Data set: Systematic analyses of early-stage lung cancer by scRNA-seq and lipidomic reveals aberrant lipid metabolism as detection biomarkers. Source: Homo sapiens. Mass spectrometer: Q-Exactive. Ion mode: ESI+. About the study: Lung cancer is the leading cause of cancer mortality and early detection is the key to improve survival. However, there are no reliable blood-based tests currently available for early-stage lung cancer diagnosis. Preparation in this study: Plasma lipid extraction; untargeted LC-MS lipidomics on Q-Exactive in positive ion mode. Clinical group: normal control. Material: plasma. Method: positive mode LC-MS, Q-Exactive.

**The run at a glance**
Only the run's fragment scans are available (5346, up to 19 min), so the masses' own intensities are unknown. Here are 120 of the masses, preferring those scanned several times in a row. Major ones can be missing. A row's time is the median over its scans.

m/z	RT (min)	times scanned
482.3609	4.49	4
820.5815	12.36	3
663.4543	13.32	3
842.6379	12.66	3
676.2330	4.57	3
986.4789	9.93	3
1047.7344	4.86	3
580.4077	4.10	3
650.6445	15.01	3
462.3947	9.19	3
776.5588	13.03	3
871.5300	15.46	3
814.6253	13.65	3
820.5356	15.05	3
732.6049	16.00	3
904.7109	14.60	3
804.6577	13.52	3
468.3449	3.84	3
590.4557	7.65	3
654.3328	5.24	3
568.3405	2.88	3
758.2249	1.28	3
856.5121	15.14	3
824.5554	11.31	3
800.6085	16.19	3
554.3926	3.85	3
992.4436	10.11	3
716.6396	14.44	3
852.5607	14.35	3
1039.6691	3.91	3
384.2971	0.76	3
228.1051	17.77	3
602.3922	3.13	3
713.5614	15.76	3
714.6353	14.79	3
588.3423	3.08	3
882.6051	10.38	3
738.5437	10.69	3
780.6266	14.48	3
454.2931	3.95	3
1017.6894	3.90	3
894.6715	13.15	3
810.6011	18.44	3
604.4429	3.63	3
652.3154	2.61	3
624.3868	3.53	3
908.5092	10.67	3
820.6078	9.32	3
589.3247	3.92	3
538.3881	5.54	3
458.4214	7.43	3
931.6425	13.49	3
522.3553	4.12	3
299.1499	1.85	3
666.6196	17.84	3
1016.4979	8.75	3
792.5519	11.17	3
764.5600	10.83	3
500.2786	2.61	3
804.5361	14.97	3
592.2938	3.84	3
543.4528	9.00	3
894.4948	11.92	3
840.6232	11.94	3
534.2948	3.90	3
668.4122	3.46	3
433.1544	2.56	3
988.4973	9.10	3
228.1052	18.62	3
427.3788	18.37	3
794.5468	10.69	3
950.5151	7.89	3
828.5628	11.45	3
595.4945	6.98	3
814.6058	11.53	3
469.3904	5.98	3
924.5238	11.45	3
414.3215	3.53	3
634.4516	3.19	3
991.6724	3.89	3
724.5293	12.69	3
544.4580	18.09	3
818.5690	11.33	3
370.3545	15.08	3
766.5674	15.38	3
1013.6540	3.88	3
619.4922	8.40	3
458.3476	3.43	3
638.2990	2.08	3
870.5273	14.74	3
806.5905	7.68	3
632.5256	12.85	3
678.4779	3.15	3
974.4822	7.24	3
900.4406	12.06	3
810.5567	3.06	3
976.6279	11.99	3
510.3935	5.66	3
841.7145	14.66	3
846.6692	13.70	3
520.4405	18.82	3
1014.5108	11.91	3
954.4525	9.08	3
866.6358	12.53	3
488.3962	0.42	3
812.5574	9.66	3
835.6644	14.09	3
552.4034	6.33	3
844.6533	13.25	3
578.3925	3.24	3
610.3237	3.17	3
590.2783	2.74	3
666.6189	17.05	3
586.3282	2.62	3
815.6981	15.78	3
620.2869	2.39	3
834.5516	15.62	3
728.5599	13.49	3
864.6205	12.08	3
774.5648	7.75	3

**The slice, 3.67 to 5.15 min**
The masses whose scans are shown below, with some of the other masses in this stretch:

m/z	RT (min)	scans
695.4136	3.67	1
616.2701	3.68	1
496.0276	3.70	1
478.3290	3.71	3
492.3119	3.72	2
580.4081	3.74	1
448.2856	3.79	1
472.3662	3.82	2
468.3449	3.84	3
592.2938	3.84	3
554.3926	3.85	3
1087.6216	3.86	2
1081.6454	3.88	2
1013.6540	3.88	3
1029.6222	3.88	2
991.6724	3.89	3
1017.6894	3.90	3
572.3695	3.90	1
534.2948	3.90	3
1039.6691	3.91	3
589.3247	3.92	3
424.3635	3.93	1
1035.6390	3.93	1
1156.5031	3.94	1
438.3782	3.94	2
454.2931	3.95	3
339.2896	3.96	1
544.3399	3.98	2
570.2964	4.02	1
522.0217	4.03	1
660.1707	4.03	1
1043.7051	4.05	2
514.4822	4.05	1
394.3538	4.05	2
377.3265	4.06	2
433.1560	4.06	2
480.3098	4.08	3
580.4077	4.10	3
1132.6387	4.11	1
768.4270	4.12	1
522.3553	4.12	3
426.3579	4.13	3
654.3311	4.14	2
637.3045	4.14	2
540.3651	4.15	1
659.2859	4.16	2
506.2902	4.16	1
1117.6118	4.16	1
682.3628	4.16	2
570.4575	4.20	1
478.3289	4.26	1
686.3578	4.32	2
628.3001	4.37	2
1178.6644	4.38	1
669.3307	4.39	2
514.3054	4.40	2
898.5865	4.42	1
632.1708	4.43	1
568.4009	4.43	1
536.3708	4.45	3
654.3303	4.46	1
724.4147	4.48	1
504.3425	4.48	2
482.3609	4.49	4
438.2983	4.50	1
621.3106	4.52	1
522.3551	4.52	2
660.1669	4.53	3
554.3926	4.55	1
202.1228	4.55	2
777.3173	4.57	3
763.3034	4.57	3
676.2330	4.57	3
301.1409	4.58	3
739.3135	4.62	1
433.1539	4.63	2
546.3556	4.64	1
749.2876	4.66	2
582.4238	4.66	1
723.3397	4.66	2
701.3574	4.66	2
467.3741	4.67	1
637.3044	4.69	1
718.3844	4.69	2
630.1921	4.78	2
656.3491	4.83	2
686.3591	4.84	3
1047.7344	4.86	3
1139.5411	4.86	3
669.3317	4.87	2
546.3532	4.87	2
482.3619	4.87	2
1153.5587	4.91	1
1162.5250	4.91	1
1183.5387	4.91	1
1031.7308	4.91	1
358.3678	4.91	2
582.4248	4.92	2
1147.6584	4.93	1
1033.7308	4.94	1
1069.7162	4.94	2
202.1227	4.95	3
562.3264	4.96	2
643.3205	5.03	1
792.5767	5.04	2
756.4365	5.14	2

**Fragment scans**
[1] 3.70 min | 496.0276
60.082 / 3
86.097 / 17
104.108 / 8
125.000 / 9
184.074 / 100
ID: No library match. Formula: undetermined. Small ions: 104.108 C5H14NO+, 86.097 C5H12N+.

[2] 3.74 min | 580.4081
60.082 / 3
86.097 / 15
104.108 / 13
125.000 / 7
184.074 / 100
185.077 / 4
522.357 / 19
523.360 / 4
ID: Tentative composition C28H59N3O7P+.
Assigned peaks: 86.097 = C5H12N+; 104.108 = C5H14NO+; 125.000 = C2H6O4P+; 522.357 = C26H53NO7P+

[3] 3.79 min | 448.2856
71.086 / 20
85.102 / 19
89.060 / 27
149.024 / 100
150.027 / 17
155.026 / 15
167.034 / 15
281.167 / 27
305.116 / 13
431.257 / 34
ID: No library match. Formula: undetermined. Small ions: 89.060 C4H9O2+, 85.102 C6H13+, 71.086 C5H11+.

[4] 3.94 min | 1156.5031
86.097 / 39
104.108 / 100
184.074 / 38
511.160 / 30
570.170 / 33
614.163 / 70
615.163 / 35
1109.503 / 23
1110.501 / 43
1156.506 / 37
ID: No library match. Formula: undetermined. Mass differences fit CH2O2 to 1110.501. Small ions: 104.108 C5H14NO+, 86.097 C5H12N+.

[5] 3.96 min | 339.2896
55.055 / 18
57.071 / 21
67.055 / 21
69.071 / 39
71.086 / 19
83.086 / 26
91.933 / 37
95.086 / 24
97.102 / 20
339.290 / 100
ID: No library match. Formula: undetermined. Small ions: 97.102 C7H13+, 95.086 C7H11+, 83.086 C6H11+, 71.086 C5H11+, 69.071 C5H9+, 67.055 C5H7+, 57.071 C4H9+, 55.055 C4H7+.

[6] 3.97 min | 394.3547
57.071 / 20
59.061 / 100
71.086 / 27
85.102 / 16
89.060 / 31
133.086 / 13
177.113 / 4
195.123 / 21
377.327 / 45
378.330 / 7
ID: C21H48NO5+; most likely C21H44O5 as [M+NH4]+. No structure assigned. Likely class: Organooxygen compounds.
Possible structures for C21H44O5 [M+NH4]+ (probability): 2-[2-[2-(2-tridecoxyethoxy)ethoxy]ethoxy]ethanol, CCCCCCCCCCCCCOCCOCCOCCOCCO 31%; CCCCCCCCCCCC(C)OCCOCCOCCOCCO (in silico) 3%; something else 66%
Assigned peaks: 57.071 = C4H9+; 71.086 = C5H11+; 85.102 = C6H13+; 195.123 = C8H19O5+; 377.327 = C21H45O5+

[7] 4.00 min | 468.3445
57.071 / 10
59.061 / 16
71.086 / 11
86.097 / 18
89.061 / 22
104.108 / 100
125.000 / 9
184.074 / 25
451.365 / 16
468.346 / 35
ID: Probably LPC O-15:0, C23H50NO6P, as [M+H]+.
Assigned peaks: 57.071 = C4H9+; 71.086 = C5H11+; 86.097 = C5H12N+; 104.108 = C5H14NO+; 125.000 = C2H6O4P+; 468.346 = C23H51NO6P+ precursor

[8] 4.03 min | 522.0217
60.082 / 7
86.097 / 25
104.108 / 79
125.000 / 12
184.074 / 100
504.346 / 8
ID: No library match. Formula: undetermined. Small ions: 104.108 C5H14NO+, 86.097 C5H12N+, 60.082 C3H10N+.

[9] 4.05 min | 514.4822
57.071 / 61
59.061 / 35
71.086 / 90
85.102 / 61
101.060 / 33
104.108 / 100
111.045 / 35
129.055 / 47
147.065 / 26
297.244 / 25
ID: Ion formula C31H64NO4+; adduct and structure open. Likely class: Fatty Acyls.
Assigned peaks: 57.071 = C4H9+; 71.086 = C5H11+; 85.102 = C6H13+; 101.060 = C5H9O2+; 111.045 = C6H7O2+; 129.055 = C6H9O3+; 147.065 = C6H11O4+

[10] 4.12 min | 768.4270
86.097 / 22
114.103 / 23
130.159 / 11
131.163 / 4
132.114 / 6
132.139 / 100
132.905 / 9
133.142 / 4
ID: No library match. Formula: undetermined. Small ions: 132.139 C7H18NO+, 132.114 C5H14N3O+, 130.159 C8H20N+, 86.097 C5H12N+.

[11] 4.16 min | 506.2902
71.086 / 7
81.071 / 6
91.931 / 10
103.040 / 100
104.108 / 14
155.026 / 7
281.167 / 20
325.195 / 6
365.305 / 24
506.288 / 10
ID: C25H45ClNO7+; most likely C25H41ClO7 as [M+NH4]+. No structure assigned. Likely class: Benzene and substituted derivatives.
Possible structures for C25H41ClO7 [M+NH4]+ (probability): CCCCCCCCCc1ccc(OCCOCCOCCOCCOCC(=O)O)c(Cl)c1 (in silico) 13%; something else 87%
Assigned peaks: 71.086 = C5H11+; 81.071 = C6H9+; 103.040 = C4H7O3+; 155.026 = C8H8ClO+; 281.167 = C17H26ClO+; 325.195 = C19H30ClO2+; 365.305 = C23H41O3+; 506.288 = C25H45ClNO7+ precursor

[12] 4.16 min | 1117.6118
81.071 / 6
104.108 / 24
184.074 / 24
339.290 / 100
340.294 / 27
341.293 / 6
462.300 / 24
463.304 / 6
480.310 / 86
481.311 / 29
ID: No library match. Formula: undetermined. Small ions: 104.108 C5H14NO+, 81.071 C6H9+.

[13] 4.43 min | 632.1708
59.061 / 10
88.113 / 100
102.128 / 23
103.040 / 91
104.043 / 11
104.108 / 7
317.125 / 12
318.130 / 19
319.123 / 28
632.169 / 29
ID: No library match. Formula: undetermined. Small ions: 104.108 C5H14NO+, 103.040 C4H7O3+, 102.128 C6H16N+, 88.113 C5H14N+, 59.061 C2H7N2+.

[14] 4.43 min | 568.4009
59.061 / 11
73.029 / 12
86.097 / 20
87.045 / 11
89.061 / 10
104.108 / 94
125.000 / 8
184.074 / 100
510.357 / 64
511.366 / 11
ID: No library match. Formula candidates: C28H59NO8P+, score 0.09. Small ions: 104.108 C5H14NO+, 89.061 C4H9O2+, 87.045 C4H7O2+, 86.097 C5H12N+, 73.029 C3H5O2+, 59.061 C2H7N2+.

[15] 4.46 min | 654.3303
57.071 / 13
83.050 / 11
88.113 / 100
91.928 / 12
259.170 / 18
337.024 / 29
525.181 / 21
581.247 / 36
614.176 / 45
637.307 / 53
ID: Tentative composition C33H54NO8P2+.
Assigned peaks: 57.071 = C4H9+; 83.050 = C5H7O+; 259.170 = C17H23O2+; 525.181 = C25H35O8P2+; 581.247 = C29H43O8P2+; 637.307 = C33H51O8P2+

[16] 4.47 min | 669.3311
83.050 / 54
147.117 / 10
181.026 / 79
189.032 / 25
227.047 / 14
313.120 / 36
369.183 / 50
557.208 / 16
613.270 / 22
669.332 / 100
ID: C34H55O9P2+; most likely C34H54O9P2 as [M+H]+. No structure assigned.
Possible structures for C34H54O9P2 [M+H]+ (probability): COP(=O)(OCC1(CO)COP(=O)(Oc2ccc(C(C)(C)C)cc2C(C)(C)C)OC1)Oc1ccc(C(C)(C)C)cc1C(C)(C)C (in silico) 19%; something else 81%
Assigned peaks: 83.050 = C5H7O+; 147.117 = C11H15+; 181.026 = C5H10O5P+; 189.032 = C7H10O4P+; 227.047 = C10H12O4P+; 313.120 = C15H22O5P+; 369.183 = C19H30O5P+; 557.208 = C26H39O9P2+; 613.270 = C30H47O9P2+; 669.332 = C34H55O9P2+ precursor

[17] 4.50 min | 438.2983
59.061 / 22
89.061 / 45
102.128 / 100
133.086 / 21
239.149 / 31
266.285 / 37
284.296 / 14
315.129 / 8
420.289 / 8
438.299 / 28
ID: Tentative composition C21H45NO6P+.
Assigned peaks: 102.128 = C6H16N+; 266.285 = C18H36N+; 284.296 = C18H38NO+; 420.289 = C21H43NO5P+; 438.299 = C21H45NO6P+ precursor

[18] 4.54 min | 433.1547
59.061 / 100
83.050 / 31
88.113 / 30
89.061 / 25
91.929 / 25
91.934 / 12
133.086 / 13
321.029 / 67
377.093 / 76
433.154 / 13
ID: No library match. Formula: undetermined. Mass differences fit C4H8 to 377.093. Small ions: 89.061 C4H9O2+, 88.113 C5H14N+, 59.061 C2H7N2+.

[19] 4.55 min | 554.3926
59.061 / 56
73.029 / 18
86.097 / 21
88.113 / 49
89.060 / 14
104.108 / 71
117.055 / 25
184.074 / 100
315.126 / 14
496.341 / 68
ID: Tentative composition C26H57N3O7P+.
Assigned peaks: 59.061 = C2H7N2+; 73.029 = C3H5O2+; 86.097 = C5H12N+; 88.113 = C5H14N+; 104.108 = C5H14NO+; 117.055 = C5H9O3+; 496.341 = C24H51NO7P+

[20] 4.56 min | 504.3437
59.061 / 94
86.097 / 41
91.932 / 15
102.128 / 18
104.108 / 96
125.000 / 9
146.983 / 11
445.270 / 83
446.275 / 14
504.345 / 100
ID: Ion formula C26H51NO6P+; adduct and structure open. This ion alone may not settle the call.

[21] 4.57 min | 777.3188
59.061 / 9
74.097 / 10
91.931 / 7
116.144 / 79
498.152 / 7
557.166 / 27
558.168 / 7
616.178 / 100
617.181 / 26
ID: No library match. Formula: undetermined. Small ions: 116.144 C7H18N+, 74.097 C4H12N+, 59.061 C2H7N2+.

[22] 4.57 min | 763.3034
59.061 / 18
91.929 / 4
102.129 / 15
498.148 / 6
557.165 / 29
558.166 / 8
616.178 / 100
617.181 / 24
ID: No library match. Formula: undetermined. Small ions: 102.129 C6H16N+, 59.061 C2H7N2+.

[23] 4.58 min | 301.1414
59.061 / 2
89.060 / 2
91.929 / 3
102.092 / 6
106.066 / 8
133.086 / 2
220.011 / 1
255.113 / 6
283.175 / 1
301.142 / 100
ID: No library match. Formula: undetermined. Small ions: 106.066 C7H8N+, 89.060 C4H9O2+, 59.061 C2H7N2+.

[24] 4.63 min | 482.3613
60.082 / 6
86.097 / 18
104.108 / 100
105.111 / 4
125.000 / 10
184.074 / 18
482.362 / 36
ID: Lipid LPC O-16:0 (C24H52NO6P, [M+H]+), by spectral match. Compound class: ether lysophosphatidylcholine.
Assigned peaks: 60.082 = C3H10N+; 86.097 = C5H12N+; 104.108 = C5H14NO+; 125.000 = C2H6O4P+; 482.362 = C24H53NO6P+ precursor

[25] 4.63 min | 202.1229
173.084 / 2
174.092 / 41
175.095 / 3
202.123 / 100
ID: Tentatively 6-ethoxy-2,4-dimethylquinoline, CCOc1ccc2nc(C)cc(C)c2c1 (C13H15NO, [M+H]+). Likely class: Quinolines and derivatives.
Possible structures for C13H15NO [M+H]+ (probability): 6-ethoxy-2,4-dimethylquinoline, CCOc1ccc2nc(C)cc(C)c2c1 67%; something else 33%
Assigned peaks: 174.092 = C11H12NO+; 202.123 = C13H16NO+ precursor

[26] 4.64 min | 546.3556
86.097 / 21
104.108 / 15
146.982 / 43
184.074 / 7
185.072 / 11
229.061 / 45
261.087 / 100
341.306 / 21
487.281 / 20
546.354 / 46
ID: Probably LPC 18:0, C26H54NO7P, as [M+Na]+.
Assigned peaks: 86.097 = C5H12N+; 104.108 = C5H14NO+; 146.982 = C2H5NaO4P+; 229.061 = C8H15NaO4P+; 261.087 = C9H19NaO5P+; 341.306 = C21H41O3+; 487.281 = C23H45NaO7P+; 546.354 = C26H54NNaO7P+ precursor

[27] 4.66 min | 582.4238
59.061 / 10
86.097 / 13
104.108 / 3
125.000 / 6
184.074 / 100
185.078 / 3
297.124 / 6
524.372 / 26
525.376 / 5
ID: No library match. Formula: undetermined. Small ions: 86.097 C5H12N+, 59.061 C2H7N2+.

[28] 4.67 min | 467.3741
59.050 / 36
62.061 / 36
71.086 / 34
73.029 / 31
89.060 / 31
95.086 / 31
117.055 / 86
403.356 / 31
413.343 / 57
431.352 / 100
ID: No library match. Formula: undetermined. Small ions: 117.055 C5H9O3+, 95.086 C7H11+, 89.060 C4H9O2+, 73.029 C3H5O2+, 71.086 C5H11+, 62.061 C2H8NO+, 59.050 C3H7O+.

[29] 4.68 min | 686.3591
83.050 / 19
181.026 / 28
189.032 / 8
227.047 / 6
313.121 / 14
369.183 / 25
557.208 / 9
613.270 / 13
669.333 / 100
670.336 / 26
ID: C34H58NO9P2+; most likely C34H54O9P2 as [M+NH4]+. No structure assigned.
Assigned peaks: 83.050 = C5H7O+; 181.026 = C5H10O5P+; 189.032 = C7H10O4P+; 227.047 = C10H12O4P+; 313.121 = C15H22O5P+; 369.183 = C19H30O5P+; 557.208 = C26H39O9P2+; 613.270 = C30H47O9P2+; 669.333 = C34H55O9P2+

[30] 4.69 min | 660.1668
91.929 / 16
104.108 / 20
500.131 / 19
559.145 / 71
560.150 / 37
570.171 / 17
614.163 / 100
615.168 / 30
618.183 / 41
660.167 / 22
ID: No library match. Formula: undetermined. Mass differences fit CH2O2 to 614.163. Small ions: 104.108 C5H14NO+.

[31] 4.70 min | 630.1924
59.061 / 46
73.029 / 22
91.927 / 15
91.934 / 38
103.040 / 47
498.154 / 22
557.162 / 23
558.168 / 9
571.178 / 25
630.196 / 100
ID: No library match. Formula: undetermined. Mass differences fit C5H8O4 to 498.154. Small ions: 103.040 C4H7O3+, 73.029 C3H5O2+, 59.061 C2H7N2+.

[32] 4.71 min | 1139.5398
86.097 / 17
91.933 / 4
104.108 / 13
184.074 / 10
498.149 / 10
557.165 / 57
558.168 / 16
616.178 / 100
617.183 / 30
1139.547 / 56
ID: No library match. Formula: undetermined. Small ions: 104.108 C5H14NO+, 86.097 C5H12N+.

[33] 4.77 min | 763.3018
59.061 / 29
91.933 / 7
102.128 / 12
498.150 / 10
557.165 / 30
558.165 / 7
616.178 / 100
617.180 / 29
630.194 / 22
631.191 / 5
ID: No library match. Formula: undetermined. Small ions: 102.128 C6H16N+, 59.061 C2H7N2+.

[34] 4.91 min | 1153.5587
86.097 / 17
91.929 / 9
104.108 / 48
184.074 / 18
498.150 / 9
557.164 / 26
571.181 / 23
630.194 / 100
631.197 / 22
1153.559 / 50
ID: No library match. Formula: undetermined. Small ions: 104.108 C5H14NO+, 86.097 C5H12N+.

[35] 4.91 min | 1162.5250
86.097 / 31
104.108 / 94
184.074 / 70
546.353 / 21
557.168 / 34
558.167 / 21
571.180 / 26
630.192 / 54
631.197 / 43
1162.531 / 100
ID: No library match. Formula: undetermined. Small ions: 104.108 C5H14NO+, 86.097 C5H12N+.

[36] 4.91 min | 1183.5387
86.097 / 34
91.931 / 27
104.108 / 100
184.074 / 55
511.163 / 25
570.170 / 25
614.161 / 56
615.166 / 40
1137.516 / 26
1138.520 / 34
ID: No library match. Formula: undetermined. Mass differences fit CH3NO to 1138.520. Small ions: 104.108 C5H14NO+, 86.097 C5H12N+.

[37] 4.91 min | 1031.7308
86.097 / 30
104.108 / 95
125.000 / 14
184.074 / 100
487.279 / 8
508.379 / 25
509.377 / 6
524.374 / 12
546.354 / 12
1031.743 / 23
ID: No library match. Formula: undetermined. Small ions: 104.108 C5H14NO+, 86.097 C5H12N+.

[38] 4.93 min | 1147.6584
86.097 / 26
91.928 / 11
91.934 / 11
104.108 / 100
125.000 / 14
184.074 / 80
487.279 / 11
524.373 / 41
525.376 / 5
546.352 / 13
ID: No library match. Formula: undetermined. Small ions: 104.108 C5H14NO+, 86.097 C5H12N+.

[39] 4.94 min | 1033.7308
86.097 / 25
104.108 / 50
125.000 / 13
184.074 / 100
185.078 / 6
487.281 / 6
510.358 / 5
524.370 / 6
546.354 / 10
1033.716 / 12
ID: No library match. Formula: undetermined. Small ions: 104.108 C5H14NO+, 86.097 C5H12N+.

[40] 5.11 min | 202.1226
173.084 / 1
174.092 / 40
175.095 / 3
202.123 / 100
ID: Tentatively 6-ethoxy-2,4-dimethylquinoline, CCOc1ccc2nc(C)cc(C)c2c1 (C13H15NO, [M+H]+). Likely class: Quinolines and derivatives.
Possible structures for C13H15NO [M+H]+ (probability): 6-ethoxy-2,4-dimethylquinoline, CCOc1ccc2nc(C)cc(C)c2c1 67%; something else 33%
Assigned peaks: 174.092 = C11H12NO+; 202.123 = C13H16NO+ precursor

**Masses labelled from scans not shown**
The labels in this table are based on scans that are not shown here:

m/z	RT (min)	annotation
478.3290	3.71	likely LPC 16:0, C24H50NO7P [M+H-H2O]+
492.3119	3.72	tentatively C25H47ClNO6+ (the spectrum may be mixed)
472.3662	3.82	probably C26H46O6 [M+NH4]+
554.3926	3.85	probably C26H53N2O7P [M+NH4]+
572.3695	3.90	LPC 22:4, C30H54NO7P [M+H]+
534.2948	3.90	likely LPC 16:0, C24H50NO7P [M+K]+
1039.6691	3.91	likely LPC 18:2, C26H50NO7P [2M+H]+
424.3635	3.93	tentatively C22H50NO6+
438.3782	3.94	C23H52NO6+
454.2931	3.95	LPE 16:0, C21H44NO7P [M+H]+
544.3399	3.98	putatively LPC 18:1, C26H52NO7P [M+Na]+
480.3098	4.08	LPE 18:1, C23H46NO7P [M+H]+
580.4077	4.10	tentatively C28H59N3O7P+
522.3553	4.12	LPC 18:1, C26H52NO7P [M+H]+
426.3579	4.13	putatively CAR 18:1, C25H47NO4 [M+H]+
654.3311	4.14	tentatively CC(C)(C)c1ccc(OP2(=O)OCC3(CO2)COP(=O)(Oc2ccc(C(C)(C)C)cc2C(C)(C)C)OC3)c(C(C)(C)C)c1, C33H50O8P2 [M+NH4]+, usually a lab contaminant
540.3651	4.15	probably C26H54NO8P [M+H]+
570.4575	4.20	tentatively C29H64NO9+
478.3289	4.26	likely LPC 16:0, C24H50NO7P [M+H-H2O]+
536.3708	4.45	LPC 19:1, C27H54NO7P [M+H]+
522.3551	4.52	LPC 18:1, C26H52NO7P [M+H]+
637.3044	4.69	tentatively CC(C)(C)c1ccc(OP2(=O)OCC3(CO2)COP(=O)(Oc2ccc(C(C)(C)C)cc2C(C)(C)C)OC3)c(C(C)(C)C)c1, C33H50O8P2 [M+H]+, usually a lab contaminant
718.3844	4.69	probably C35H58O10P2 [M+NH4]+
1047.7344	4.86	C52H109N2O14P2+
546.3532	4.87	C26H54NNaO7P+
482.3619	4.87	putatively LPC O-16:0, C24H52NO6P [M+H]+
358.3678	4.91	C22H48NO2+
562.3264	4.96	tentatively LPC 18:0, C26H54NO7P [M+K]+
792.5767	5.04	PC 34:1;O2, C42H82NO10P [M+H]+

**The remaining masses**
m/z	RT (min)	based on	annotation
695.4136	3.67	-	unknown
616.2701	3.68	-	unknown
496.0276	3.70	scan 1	unknown
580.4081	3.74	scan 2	tentatively C28H59N3O7P+
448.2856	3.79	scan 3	unknown
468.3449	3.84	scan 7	likely LPC O-15:0, C23H50NO6P [M+H]+
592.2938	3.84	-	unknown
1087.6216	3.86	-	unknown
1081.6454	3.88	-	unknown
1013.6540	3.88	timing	probably [2M+Na]+ of the molecule that gives 534.2948 (likely LPC 16:0)
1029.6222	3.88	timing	probably [2M+K]+ of the molecule that gives 534.2948 (likely LPC 16:0)
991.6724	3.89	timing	probably [2M+H]+ of the molecule that gives 534.2948 (likely LPC 16:0)
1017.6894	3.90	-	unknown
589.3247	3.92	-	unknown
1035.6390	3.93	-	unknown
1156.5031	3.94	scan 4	unknown
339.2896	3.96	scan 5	unknown
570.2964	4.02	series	probably a PEG-type polymer or detergent, in a series 44.026 Da apart in neutral mass
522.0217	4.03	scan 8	unknown
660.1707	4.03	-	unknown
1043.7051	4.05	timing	probably [2M+H]+ of the molecule that gives 522.3553 (LPC 18:1)
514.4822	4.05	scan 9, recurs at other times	C31H64NO4+ (perhaps background, or a peak's tail)
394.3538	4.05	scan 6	probably C21H44O5 [M+NH4]+
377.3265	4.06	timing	probably [M+H]+ of the molecule that gives 394.3538 (C21H44O5)
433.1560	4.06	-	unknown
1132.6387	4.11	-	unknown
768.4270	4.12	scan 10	unknown
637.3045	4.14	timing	probably [M+H]+ of the molecule that gives 654.3311 (C33H50O8P2), usually a lab contaminant
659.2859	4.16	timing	probably [M+Na]+ of the molecule that gives 654.3311 (C33H50O8P2), usually a lab contaminant
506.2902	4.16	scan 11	probably C25H41ClO7 [M+NH4]+
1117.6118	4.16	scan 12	unknown
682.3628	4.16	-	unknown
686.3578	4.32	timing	probably [M+NH4]+ of the molecule that gives 669.3307 (C34H54O9P2)
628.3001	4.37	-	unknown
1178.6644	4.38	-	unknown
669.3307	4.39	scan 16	probably C34H54O9P2 [M+H]+
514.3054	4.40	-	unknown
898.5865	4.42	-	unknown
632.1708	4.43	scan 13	unknown
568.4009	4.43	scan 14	unknown
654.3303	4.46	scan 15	tentatively C33H54NO8P2+
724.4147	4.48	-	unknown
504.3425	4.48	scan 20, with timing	probably C26H51NO6P+, though it may just be [M+Na]+ of the molecule that gives 482.3609 (putatively LPC O-16:0)
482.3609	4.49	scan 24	putatively LPC O-16:0, C24H52NO6P [M+H]+
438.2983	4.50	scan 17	tentatively C21H45NO6P+
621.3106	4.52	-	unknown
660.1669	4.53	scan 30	unknown
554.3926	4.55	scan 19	tentatively C26H57N3O7P+
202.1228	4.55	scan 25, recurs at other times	tentatively 6-ethoxy-2,4-dimethylquinoline, C13H15NO [M+H]+ (perhaps background, or a peak's tail)
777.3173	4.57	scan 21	unknown
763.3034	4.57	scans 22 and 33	unknown
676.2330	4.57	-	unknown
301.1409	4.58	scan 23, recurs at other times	unknown (perhaps background, or a peak's tail)
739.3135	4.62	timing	probably [M+K]+ of the molecule that gives 718.3844 (C35H58O10P2)
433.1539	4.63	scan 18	unknown
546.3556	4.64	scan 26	likely LPC 18:0, C26H54NO7P [M+Na]+
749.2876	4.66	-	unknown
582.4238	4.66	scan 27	unknown
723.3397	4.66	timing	probably [M+Na]+ of the molecule that gives 718.3844 (C35H58O10P2)
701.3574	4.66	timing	probably [M+H]+ of the molecule that gives 718.3844 (C35H58O10P2)
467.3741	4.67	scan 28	unknown
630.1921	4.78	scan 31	unknown
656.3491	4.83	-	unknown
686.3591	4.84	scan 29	probably C34H54O9P2 [M+NH4]+
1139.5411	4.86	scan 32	unknown
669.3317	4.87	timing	probably [M+H]+ of the molecule that gives 686.3591 (C34H54O9P2)
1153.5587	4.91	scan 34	unknown
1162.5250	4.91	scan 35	unknown
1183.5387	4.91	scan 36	unknown
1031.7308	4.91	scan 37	unknown
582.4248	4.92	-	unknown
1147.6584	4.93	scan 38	unknown
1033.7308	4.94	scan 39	unknown
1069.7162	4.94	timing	probably [2M+Na]+ of the molecule that gives 562.3264 (tentatively LPC 18:0)
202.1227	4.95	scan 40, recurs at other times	tentatively 6-ethoxy-2,4-dimethylquinoline, C13H15NO [M+H]+ (perhaps background, or a peak's tail)
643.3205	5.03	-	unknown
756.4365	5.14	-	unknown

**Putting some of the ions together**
- At 3.90 min, 4 masses probably come from one molecule, likely LPC 16:0 (C24H50NO7P): 534.2948 [M+K]+, 991.6724 [2M+H]+, 1013.6540 [2M+Na]+ and 1029.6222 [2M+K]+.
- At 4.05 min, 2 masses probably come from one molecule, C21H44O5: 394.3538 [M+NH4]+ and 377.3265 [M+H]+.
- At 4.12 min, 2 masses probably come from one molecule, LPC 18:1 (C26H52NO7P): 522.3553 [M+H]+ and 1043.7051 [2M+H]+.
- At 4.14 min, 3 masses probably come from one molecule, tentatively CC(C)(C)c1ccc(OP2(=O)OCC3(CO2)COP(=O)(Oc2ccc(C(C)(C)C)cc2C(C)(C)C)OC3)c(C(C)(C)C)c1 (C33H50O8P2), usually a lab contaminant: 654.3311 [M+NH4]+, 637.3045 [M+H]+ and 659.2859 [M+Na]+.
- At 4.39 min, 2 masses probably come from one molecule, C34H54O9P2: 669.3307 [M+H]+ and 686.3578 [M+NH4]+.
- At 4.69 min, 4 masses probably come from one molecule, C35H58O10P2: 718.3844 [M+NH4]+, 701.3574 [M+H]+, 723.3397 [M+Na]+ and 739.3135 [M+K]+.
- At 4.84 min, 2 masses probably come from one molecule, C34H54O9P2: 686.3591 [M+NH4]+ and 669.3317 [M+H]+.
- At 4.96 min, 2 masses probably come from one molecule, tentatively LPC 18:0 (C26H54NO7P): 562.3264 [M+K]+ and 1069.7162 [2M+Na]+.